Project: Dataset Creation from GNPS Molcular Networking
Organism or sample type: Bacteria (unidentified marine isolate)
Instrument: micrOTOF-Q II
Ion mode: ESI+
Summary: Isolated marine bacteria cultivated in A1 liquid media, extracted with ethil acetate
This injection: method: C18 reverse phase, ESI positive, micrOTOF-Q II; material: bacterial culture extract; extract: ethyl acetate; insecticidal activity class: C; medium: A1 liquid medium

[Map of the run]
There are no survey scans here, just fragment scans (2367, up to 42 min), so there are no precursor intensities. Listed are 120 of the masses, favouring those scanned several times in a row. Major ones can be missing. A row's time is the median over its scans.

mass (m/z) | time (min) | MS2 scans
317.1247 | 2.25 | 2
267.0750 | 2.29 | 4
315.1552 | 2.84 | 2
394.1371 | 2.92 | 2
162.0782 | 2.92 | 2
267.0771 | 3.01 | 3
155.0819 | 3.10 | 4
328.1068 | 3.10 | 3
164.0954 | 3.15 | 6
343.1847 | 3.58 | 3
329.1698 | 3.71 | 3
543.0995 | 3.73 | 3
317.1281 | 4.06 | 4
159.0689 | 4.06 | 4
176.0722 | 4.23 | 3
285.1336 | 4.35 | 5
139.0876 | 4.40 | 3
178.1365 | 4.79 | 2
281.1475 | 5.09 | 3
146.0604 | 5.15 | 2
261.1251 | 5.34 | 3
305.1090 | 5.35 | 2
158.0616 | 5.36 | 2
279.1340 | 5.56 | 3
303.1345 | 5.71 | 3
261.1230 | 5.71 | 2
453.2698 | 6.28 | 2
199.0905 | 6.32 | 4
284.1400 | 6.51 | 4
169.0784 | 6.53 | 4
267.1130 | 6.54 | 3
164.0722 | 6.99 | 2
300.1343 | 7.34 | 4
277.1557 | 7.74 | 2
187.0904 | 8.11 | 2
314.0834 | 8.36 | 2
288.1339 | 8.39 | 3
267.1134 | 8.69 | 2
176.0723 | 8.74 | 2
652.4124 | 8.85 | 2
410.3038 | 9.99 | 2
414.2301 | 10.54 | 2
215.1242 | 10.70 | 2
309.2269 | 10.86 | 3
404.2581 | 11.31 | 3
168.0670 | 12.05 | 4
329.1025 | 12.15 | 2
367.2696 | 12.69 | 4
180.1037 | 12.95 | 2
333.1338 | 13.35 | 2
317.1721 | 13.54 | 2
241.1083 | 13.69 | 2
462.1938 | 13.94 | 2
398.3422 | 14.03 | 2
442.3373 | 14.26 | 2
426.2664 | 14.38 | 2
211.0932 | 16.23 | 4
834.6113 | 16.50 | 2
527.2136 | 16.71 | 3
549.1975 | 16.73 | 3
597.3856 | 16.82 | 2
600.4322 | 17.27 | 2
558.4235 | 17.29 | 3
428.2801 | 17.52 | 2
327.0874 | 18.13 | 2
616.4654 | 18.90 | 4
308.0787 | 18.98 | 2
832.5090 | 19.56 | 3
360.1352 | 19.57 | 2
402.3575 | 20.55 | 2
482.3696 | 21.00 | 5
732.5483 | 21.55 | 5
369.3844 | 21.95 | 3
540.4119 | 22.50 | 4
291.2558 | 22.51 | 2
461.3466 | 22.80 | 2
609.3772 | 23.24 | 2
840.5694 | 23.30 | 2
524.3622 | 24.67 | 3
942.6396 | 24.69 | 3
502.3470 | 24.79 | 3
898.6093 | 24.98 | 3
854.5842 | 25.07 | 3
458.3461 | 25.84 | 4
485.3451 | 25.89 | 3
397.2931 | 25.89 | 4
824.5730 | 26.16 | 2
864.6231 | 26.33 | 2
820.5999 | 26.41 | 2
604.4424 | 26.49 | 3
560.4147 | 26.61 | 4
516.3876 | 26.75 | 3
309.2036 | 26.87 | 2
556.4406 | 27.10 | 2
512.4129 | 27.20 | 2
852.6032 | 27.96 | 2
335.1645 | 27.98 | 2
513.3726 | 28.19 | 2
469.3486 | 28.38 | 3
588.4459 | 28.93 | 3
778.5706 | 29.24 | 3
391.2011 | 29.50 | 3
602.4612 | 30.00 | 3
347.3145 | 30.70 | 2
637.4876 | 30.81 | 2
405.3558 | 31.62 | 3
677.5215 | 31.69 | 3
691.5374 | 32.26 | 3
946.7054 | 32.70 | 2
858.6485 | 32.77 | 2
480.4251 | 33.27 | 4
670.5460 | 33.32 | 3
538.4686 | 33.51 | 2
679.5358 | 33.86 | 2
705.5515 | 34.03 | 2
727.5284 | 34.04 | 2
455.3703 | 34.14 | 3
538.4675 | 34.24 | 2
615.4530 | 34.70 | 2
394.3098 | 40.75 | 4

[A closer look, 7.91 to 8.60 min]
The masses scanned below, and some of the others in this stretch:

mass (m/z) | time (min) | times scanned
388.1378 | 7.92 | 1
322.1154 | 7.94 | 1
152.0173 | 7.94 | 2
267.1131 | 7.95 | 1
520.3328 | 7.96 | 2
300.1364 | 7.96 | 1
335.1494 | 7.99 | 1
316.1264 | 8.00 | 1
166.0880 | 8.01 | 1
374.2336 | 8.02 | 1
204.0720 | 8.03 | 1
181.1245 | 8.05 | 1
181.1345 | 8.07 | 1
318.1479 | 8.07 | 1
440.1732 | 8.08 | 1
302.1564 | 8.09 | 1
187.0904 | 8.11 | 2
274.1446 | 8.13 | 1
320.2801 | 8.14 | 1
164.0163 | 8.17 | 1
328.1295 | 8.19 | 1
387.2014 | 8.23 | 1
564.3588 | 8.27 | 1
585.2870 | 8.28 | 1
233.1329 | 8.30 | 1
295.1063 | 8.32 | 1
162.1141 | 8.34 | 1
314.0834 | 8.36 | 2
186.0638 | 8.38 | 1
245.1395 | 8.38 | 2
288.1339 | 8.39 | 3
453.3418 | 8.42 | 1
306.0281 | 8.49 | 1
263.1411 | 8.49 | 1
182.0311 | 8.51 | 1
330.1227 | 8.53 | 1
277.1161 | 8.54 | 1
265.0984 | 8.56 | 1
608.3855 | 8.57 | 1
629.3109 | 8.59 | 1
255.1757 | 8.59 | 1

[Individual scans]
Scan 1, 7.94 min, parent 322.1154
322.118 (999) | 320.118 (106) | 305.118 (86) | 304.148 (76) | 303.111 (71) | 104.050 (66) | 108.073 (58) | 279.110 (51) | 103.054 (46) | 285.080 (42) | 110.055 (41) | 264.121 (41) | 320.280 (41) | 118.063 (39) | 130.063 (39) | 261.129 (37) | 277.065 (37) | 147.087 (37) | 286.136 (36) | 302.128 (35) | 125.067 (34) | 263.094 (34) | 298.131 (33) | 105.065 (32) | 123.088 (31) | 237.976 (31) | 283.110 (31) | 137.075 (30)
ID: The ion is C16H17N3NaO3+. This ion alone may not settle the call.

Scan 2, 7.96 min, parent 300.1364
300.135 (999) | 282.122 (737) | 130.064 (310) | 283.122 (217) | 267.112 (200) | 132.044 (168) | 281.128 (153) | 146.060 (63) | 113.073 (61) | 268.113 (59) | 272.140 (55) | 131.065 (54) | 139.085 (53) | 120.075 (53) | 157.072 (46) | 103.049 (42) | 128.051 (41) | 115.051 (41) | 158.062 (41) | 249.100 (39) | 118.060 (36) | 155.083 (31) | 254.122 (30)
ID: Likely formula C16H17N3O3 ([M+H]+, ion C16H18N3O3+). (p = 0.84).
Fragment ions:
  300.135: C16H18N3O3+ (precursor)
  282.122: C16H16N3O2+ (loss of H2O)
  272.140: C15H18N3O2+ (loss of CO)
  155.083: C12H11+ (loss of C4H7N3O3)
  146.060: C9H8NO+ (loss of C7H10N2O2)
  139.085: C7H11N2O+ (loss of C9H7NO2)
  132.044: C8H6NO+ (loss of C8H12N2O2)
  130.064: C9H8N+ (loss of C7H10N2O3)
  128.051: C9H6N+ (loss of C7H12N2O3)
  120.075: C3H10N3O2+ (loss of C13H8O)
  118.060: C3H8N3O2+ (loss of C13H10O)
  115.051: C4H7N2O2+ (loss of C12H11NO)
  103.049: C3H7N2O2+ (loss of C13H11NO)
Candidates for C16H17N3O3 [M+H]+, with the chance of each:
  O=C1C2CC3(O)c4ccccc4NC3N2C(=O)C2CCCN12: 22%
  O=C1NC(CC23OC2Nc2ccccc23)C(=O)N2CCCC12 (in silico): 6%
  CC12CCC(=O)N1C(Cc1c[nH]c3ccccc13)C(=O)N2O: 4%
  not listed: 68%

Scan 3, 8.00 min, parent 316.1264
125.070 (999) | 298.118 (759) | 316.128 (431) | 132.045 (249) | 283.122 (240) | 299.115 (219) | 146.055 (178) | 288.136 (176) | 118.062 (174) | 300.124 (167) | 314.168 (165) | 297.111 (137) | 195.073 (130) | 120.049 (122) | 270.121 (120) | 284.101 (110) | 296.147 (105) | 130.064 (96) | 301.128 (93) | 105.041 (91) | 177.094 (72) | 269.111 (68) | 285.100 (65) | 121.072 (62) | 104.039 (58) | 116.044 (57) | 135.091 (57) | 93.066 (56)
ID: Losses from the precursor: CH4O to 284.101, CH2O2 to 270.121. Tentative formulas, best first: C16H18N3O4+, score 0.19. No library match.

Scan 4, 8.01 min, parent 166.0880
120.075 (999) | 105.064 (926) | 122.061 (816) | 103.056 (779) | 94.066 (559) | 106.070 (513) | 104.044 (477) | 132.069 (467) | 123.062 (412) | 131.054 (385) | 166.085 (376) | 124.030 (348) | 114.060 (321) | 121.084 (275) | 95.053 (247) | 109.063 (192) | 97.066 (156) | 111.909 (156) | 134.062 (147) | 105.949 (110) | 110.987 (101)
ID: Best ion formula, uncertain: C9H12NO2+. This scan alone may not settle the call. Much of the strong signal is not assigned to this ion.

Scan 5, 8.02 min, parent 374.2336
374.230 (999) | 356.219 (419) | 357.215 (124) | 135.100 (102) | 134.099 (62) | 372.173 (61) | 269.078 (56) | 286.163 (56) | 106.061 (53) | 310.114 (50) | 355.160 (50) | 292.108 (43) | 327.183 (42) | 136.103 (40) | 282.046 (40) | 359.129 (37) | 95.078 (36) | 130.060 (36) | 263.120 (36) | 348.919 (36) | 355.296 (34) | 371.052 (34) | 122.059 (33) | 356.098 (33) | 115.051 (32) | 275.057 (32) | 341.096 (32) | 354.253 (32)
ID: Losses from the precursor: H2O to 356.219. By mass alone: 135.100 C6H15O3+. Formula: undetermined. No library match.

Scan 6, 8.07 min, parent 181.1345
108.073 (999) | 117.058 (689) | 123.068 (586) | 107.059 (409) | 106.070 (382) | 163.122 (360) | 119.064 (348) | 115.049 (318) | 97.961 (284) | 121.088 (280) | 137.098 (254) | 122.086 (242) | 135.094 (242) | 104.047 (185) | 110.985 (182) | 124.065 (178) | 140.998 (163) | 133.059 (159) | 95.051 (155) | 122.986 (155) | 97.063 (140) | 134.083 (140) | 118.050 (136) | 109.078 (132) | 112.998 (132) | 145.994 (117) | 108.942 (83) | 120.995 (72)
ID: Best ion formula, uncertain: C10H17N2O+. Much of the strong signal is not assigned to this ion.

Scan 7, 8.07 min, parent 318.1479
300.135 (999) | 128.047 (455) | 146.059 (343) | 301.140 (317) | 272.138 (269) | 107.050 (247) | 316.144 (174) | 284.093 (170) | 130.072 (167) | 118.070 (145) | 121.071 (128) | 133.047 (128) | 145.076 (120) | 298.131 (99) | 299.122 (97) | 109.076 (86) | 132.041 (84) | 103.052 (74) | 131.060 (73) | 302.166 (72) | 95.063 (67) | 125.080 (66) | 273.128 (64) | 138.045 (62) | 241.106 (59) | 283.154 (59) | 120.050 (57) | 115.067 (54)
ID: Losses from the precursor: H2O to 300.135. By mass alone: 109.076 C6H9N2+. Tentative formulas, best first: C16H20N3O4+, score 0.12. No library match.

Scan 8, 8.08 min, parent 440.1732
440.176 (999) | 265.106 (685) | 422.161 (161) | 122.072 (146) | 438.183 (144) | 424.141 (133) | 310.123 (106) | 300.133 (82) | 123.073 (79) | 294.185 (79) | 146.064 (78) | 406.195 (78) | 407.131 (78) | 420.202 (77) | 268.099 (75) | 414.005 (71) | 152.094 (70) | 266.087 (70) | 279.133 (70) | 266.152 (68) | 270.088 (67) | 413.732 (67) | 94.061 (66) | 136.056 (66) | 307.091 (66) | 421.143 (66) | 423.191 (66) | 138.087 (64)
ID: Losses from the precursor: H2O to 422.161. Formula: undetermined. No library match.

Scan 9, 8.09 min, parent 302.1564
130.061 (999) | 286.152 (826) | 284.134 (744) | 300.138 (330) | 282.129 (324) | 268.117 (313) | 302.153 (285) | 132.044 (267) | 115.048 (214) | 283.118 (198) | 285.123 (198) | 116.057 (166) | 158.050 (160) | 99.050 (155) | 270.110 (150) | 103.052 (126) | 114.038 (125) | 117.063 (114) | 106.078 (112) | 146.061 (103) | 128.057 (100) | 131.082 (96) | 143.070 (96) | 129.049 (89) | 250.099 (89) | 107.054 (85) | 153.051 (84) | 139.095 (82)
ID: By mass alone: 117.063 C4H9N2O2+, 115.048 C4H7N2O2+. Formula: undetermined. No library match.

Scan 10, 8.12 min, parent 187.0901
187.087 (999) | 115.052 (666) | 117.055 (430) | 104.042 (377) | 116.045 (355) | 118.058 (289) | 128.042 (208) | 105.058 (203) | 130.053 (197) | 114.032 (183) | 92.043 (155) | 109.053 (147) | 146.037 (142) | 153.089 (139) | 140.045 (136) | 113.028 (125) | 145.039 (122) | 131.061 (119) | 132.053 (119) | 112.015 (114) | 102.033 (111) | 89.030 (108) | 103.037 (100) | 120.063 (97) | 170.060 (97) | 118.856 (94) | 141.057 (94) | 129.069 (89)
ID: Formula: undetermined. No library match.

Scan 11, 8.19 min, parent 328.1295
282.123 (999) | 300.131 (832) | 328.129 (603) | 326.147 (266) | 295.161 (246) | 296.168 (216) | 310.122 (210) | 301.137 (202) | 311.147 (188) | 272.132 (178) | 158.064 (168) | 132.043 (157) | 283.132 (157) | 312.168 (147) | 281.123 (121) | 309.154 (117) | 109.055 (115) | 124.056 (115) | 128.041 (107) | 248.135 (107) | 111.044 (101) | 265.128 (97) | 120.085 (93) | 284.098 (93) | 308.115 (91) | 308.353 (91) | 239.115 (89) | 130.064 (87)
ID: Best ion formula, uncertain: C17H18N3O4+.

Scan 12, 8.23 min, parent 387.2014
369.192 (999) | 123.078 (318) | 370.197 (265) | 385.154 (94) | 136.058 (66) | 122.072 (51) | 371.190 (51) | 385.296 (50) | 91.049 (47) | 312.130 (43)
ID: Tentative formulas, best first: C20H27N4O4+, score 0.47. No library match.

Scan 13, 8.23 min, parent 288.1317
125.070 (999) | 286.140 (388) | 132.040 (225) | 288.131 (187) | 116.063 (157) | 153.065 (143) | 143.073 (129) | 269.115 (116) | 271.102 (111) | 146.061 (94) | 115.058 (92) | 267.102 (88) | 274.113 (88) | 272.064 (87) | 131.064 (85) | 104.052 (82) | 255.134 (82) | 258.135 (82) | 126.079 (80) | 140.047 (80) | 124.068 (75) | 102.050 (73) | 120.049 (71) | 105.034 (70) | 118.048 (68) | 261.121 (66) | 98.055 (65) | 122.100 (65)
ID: Best ion formula, uncertain: C15H18N3O3+. This scan alone may not settle the call. (p = 0.54).
Fragment ions:
  288.131: C15H18N3O3+ (precursor)
  261.121: C14H17N2O3+ (loss of HCN)
  153.065: C7H9N2O2+ (loss of C8H9NO)
  146.061: C9H8NO+ (loss of C6H10N2O2)
  132.040: C3H6N3O3+ (loss of C12H12)
  125.070: C6H9N2O+ (loss of C9H9NO2)
  118.048: C4H8NO3+ (loss of C11H10N2)
  105.034: C7H5O+ (loss of C8H13N3O2)

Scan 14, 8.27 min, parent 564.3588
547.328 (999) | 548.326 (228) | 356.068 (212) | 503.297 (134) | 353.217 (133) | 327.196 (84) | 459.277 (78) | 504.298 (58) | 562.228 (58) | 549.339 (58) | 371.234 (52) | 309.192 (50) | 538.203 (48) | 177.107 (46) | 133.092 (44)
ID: Best ion formula, uncertain: C24H54NO13+. (p = 0.89). Likely class: Organooxygen compounds. This scan alone may not settle the call.
Fragment ions:
  548.326: C23H50NO13+ (loss of CH4)
  547.328: C24H51O13+ (loss of NH3)
  459.277: C20H43O11+ (loss of C4H11NO2)

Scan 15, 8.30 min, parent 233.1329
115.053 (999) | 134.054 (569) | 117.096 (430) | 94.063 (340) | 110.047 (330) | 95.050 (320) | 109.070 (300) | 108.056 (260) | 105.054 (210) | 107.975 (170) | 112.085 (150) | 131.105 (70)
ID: Formula: undetermined. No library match.

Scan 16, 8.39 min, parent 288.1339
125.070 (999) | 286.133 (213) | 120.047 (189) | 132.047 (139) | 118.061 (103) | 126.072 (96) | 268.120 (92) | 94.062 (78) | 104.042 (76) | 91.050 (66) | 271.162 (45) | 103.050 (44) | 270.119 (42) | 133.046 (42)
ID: Best ion formula, uncertain: C15H18N3O3+. This scan alone may not settle the call. (p = 0.78).
Fragment ions:
  125.070: C6H9N2O+ (loss of C9H9NO2)
  118.061: C3H8N3O2+ (loss of C12H10O)
  103.050: C3H7N2O2+ (loss of C12H11NO)
  91.050: C2H7N2O2+ (loss of C13H11NO)

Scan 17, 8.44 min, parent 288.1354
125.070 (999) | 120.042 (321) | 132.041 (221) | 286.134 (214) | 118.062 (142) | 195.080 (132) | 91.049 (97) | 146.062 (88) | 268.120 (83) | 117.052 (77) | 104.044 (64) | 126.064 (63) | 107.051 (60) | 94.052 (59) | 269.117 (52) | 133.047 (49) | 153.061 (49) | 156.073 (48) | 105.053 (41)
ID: Best ion formula, uncertain: C15H18N3O3+. (p = 0.80).
Fragment ions:
  195.080: C14H11O+ (loss of CH7N3O2)
  132.041: C3H6N3O3+ (loss of C12H12)
  126.064: C5H8N3O+ (loss of C10H10O2)
  125.070: C6H9N2O+ (loss of C9H9NO2)
  120.042: C7H6NO+ (loss of C8H12N2O2)
  91.049: C2H7N2O2+ (loss of C13H11NO)

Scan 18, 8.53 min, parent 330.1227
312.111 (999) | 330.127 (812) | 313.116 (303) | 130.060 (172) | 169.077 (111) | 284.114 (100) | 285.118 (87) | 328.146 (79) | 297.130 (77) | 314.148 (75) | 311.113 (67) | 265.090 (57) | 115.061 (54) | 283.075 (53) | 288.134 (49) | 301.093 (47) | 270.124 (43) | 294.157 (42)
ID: Losses from the precursor: H2O to 312.111. Formula: undetermined. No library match.

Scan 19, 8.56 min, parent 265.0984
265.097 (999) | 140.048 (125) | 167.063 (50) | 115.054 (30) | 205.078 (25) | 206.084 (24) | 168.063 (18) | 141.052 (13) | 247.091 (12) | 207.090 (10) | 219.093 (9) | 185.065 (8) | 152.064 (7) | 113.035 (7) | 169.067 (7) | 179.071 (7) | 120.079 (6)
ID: Likely formula C16H12N2O2 ([M+H]+, ion C16H13N2O2+). (p = 0.73).
Fragment ions:
  265.097: C16H13N2O2+ (precursor)
  219.093: C15H11N2+ (loss of CH2O2)
  140.048: C10H6N+ (loss of C6H7NO2)
  115.054: C9H7+ (loss of C7H6N2O2)
  113.035: C4H5N2O2+ (loss of C12H8)
Candidates for C16H12N2O2 [M+H]+, with the chance of each:
  Perlolyrine, OCc1ccc(-c2nccc3c2[nH]c2ccccc23)o1: 23%
  OCc1ccc(-c2nccc3[nH]c4ccccc4c23)o1: 7%
  not listed: 70%

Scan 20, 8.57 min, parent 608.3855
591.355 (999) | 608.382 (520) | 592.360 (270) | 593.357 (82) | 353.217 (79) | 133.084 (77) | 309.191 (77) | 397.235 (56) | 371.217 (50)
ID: Likely HO-PEG13-OH, OCCOCCOCCOCCOCCOCCOCCOCCOCCOCCOCCOCCOCCO (C26H54O14, [M+NH4]+). (p = 0.73).
Fragment ions:
  608.382: C26H58NO14+ (precursor)
  591.355: C26H55O14+ (loss of NH3)
  309.191: C14H29O7+ from *CCOCCOCCOCCOCCOCCOCCO
  133.084: C6H13O3+ from *CCOCCOCCO
Candidates for C26H54O14 [M+NH4]+, with the chance of each:
  HO-PEG13-OH, OCCOCCOCCOCCOCCOCCOCCOCCOCCOCCOCCOCCOCCO: 73%
  not listed: 27%

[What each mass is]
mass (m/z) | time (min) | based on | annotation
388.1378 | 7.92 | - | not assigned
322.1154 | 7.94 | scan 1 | probably C16H17N3NaO3+
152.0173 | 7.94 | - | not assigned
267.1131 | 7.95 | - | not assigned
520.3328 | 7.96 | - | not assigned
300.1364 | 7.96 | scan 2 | probably C16H17N3O3 [M+H]+
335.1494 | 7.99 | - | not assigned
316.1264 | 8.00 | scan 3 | not assigned
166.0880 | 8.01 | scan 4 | tentatively C9H12NO2+ (the spectrum may be mixed)
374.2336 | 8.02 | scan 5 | not assigned
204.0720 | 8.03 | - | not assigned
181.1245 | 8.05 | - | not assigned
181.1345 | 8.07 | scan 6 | tentatively C10H17N2O+ (the spectrum may be mixed)
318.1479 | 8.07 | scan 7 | not assigned
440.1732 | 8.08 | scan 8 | not assigned
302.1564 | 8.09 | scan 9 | not assigned
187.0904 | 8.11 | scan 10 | not assigned
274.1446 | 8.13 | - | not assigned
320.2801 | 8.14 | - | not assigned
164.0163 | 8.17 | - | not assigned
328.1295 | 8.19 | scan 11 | tentatively C17H18N3O4+
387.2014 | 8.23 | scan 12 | not assigned
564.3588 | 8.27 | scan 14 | tentatively C24H54NO13+
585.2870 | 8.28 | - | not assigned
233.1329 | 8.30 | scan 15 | not assigned
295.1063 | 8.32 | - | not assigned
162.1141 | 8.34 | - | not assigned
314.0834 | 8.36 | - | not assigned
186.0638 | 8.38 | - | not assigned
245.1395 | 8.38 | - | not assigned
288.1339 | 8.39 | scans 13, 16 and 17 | tentatively C15H18N3O3+
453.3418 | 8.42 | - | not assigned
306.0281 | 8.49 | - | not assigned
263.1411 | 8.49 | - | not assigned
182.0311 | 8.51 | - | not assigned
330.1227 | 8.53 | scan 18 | not assigned
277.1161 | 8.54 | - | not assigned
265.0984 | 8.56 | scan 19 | probably C16H12N2O2 [M+H]+
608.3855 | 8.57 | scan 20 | likely HO-PEG13-OH, C26H54O14 [M+NH4]+, usually a lab contaminant
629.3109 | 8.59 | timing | probably [M+K]+ of the molecule that gives 608.3855 (likely HO-PEG13-OH), usually a lab contaminant
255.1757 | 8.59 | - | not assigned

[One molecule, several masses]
- At 8.57 min, 2 masses probably come from one molecule, likely HO-PEG13-OH (C26H54O14), usually a lab contaminant: 608.3855 [M+NH4]+ and 629.3109 [M+K]+.